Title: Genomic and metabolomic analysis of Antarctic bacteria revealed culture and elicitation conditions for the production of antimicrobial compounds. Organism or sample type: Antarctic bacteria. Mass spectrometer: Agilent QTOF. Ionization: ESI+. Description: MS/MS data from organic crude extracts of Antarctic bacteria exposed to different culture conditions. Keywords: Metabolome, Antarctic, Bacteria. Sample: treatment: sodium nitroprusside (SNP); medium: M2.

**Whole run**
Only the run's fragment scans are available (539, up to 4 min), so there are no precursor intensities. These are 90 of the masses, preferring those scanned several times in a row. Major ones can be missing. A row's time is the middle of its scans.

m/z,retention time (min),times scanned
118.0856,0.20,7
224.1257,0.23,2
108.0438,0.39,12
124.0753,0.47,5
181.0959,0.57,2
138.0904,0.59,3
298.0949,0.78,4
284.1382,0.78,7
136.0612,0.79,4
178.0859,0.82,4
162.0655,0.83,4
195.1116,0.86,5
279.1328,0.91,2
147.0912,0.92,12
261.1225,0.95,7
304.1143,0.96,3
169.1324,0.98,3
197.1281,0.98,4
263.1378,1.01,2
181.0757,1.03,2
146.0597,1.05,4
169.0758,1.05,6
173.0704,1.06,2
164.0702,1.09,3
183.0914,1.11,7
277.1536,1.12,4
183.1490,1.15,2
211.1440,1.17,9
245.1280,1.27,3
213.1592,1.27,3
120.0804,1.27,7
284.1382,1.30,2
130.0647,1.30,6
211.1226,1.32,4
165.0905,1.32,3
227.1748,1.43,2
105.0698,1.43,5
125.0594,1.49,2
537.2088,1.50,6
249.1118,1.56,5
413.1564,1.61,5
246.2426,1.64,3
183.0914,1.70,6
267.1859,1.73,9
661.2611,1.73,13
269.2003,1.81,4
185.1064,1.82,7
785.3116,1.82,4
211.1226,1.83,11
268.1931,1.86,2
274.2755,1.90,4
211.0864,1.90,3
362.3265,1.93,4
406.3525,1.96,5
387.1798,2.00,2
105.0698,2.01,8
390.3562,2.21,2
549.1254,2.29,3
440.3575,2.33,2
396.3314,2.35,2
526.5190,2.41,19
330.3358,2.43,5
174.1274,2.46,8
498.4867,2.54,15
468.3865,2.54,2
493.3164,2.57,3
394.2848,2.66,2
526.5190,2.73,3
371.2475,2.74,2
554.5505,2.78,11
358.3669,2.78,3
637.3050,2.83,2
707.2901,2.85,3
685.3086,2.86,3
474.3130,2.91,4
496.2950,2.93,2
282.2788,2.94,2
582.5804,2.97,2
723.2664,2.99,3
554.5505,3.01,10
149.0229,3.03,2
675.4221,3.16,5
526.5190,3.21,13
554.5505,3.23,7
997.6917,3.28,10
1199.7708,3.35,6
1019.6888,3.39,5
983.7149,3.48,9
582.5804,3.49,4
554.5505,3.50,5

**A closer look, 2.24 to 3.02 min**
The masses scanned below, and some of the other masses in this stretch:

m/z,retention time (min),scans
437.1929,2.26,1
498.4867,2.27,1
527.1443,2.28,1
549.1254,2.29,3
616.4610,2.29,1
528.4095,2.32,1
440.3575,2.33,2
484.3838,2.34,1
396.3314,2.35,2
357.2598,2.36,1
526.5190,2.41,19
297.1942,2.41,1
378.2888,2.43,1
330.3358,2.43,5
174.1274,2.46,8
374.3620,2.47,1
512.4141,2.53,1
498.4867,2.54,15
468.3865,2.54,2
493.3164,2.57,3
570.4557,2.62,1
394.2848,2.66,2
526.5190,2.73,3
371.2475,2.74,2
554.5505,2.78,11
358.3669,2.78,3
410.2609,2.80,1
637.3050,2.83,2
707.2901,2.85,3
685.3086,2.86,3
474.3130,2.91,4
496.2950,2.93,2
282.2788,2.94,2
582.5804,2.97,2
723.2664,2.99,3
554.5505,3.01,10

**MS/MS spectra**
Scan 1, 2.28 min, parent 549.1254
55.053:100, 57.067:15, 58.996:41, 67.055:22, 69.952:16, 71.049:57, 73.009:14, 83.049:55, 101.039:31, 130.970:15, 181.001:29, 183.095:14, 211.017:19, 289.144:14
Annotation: Low-mass fragments fit 67.055 C5H7+, 55.053 C4H7+.

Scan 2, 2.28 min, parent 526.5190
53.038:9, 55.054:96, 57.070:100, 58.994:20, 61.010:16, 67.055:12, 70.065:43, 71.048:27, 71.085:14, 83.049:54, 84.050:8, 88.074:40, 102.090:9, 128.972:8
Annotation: Candidate ion formulas, none certain: C33H68NO3+, score 0.69. The first would be C33H67NO3 as [M+H]+. Assuming C33H68NO3+: assigned product ions: 102.090 C5H12NO+, 88.074 C4H10NO+, 83.049 C5H7O+, 71.085 C5H11+, 71.048 C4H7O+, 70.065 C4H8N+, 67.055 C5H7+, 57.070 C4H9+, 55.054 C4H7+, 53.038 C4H5+.

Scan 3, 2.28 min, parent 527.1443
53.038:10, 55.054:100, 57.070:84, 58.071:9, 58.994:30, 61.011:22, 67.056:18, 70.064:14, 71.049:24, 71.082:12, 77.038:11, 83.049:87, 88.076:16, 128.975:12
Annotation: Low-mass fragments fit 88.076 C4H10NO+, 70.064 C4H8N+, 57.070 C4H9+, 55.054 C4H7+.

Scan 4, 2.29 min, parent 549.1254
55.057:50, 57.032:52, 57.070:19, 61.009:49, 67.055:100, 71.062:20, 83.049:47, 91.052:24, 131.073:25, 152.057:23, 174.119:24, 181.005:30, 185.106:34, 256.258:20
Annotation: Low-mass fragments fit 67.055 C5H7+, 57.070 C4H9+, 57.032 C3H5O+.

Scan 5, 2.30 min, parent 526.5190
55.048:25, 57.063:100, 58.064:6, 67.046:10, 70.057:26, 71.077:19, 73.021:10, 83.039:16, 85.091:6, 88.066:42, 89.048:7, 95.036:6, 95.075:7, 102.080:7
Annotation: Composition C33H68NO3+; not identified further. This scan alone may not settle the call. Some main peaks are unassigned, so the spectrum may be mixed.

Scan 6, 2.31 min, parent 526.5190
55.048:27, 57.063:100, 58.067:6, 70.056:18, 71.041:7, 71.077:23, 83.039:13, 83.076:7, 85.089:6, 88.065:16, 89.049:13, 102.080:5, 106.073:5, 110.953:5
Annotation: Composition C33H68NO3+; not identified further. This scan alone may not settle the call. Some main peaks are unassigned, so the spectrum may be mixed.

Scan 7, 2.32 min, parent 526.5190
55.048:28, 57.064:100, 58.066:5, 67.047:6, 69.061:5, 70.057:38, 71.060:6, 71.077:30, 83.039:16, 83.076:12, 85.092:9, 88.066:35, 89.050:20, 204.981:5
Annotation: Composition C33H68NO3+; not identified further. This scan alone may not settle the call. Some main peaks are unassigned, so the spectrum may be mixed.

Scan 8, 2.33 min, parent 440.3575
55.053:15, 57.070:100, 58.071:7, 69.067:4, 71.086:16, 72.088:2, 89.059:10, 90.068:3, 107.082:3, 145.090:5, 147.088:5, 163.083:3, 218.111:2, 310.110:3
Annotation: Likely formula C22H46O7 ([M+NH4]+, ion C22H50NO7+). (p = 0.83).
Fragment ions: 55.053 C4H7+; 57.070 C4H9+; 71.086 C5H11+; 89.059 C4H9O2+
Ranked candidates for C22H46O7 [M+NH4]+: CCCCCCCCCCOCCOCCOCCOCCOCCOCCO (0.50); none of these (0.50)

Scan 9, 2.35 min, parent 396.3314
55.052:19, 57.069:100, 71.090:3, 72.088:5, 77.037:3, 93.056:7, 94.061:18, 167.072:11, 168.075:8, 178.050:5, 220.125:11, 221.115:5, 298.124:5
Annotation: Likely formula C20H42O6 ([M+NH4]+, ion C20H46NO6+). This scan alone may not settle the call. (p = 0.72).
Fragment ions: 57.069 C4H9+
Ranked candidates for C20H42O6 [M+NH4]+: 2-[2-[2-[2-(2-decoxyethoxy)ethoxy]ethoxy]ethoxy]ethanol, CCCCCCCCCCOCCOCCOCCOCCOCCO (0.27); CCCCCCC(C)CCOCCOCCOCCOCCOCCO (0.04); none of these (0.69)

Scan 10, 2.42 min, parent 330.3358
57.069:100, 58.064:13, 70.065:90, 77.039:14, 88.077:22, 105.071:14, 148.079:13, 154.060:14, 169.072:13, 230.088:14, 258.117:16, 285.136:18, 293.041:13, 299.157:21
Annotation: Best ion formula, uncertain: C20H44NO2+. (p = 0.90). Likely class: Fatty Acyls.
Fragment ions: 57.069 C4H9+

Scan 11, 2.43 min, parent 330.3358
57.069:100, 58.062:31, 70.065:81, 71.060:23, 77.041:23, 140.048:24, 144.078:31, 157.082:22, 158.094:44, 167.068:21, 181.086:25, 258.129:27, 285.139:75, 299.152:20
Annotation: Best ion formula, uncertain: C20H44NO2+. Some main peaks are unassigned, so the spectrum may be mixed.

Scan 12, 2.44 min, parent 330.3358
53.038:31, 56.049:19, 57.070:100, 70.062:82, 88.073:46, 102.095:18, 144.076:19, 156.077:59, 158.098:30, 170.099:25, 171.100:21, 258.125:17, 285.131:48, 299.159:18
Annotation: Composition C20H44NO2+; not identified further. Some main peaks are unassigned, so the spectrum may be mixed.

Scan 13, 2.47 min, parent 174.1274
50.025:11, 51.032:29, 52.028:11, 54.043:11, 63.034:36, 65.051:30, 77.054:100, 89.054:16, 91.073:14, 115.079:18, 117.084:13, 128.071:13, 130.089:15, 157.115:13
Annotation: Composition C12H16N+; not identified further. This scan alone may not settle the call. Some main peaks are unassigned, so the spectrum may be mixed.

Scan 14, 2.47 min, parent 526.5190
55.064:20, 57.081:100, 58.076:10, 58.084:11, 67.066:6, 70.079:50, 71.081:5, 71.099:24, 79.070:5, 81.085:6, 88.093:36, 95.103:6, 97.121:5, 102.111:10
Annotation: Composition C33H68NO3+; not identified further. This scan alone may not settle the call. Some main peaks are unassigned, so the spectrum may be mixed.

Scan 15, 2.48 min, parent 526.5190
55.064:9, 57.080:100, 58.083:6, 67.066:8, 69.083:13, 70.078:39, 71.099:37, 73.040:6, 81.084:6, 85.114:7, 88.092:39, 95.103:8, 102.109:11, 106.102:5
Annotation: Composition C33H68NO3+; not identified further. This scan alone may not settle the call. Some main peaks are unassigned, so the spectrum may be mixed.

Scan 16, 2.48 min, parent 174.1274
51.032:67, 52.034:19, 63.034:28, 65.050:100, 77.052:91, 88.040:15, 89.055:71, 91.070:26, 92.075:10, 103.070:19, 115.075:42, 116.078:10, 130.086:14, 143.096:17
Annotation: Composition C12H16N+; not identified further. This scan alone may not settle the call. Some main peaks are unassigned, so the spectrum may be mixed.

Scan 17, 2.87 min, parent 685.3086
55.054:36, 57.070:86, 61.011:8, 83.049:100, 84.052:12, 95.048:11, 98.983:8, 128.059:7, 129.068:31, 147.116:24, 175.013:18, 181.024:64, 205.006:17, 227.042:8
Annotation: Low-mass fragments fit 57.070 C4H9+, 55.054 C4H7+.

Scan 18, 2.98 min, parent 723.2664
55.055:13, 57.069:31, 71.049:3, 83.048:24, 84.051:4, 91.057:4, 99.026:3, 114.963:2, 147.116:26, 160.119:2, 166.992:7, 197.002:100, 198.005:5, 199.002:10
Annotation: Low-mass fragments fit 57.069 C4H9+, 55.055 C4H7+.

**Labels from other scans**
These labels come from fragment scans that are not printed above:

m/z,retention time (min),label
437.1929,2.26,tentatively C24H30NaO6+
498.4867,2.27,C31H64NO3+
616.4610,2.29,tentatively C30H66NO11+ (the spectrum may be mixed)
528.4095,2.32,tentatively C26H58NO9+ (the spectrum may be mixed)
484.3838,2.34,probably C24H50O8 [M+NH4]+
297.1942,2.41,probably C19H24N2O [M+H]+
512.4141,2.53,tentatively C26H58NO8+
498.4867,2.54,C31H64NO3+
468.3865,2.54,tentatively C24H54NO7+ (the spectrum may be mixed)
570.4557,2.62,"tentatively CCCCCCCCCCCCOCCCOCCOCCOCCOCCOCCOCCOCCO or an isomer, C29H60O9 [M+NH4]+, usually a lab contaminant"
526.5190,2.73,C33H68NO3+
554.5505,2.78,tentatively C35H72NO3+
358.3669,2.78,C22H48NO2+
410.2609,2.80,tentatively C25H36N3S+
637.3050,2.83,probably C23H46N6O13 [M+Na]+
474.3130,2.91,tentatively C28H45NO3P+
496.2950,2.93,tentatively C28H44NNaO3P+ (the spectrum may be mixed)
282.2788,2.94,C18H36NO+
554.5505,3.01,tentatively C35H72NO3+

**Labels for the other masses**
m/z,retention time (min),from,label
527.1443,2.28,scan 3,unknown
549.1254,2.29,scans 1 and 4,unknown
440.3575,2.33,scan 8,probably C22H46O7 [M+NH4]+
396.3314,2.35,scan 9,probably C20H42O6 [M+NH4]+
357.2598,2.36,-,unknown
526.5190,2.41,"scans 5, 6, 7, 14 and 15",probably C33H68NO3+ (the spectrum may be mixed)
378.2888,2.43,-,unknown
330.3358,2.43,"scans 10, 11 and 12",tentatively C20H44NO2+
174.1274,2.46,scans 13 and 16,probably C12H16N+ (the spectrum may be mixed)
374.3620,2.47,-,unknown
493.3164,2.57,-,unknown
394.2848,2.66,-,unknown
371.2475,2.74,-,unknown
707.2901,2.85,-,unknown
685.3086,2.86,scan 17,unknown
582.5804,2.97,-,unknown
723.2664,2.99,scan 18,unknown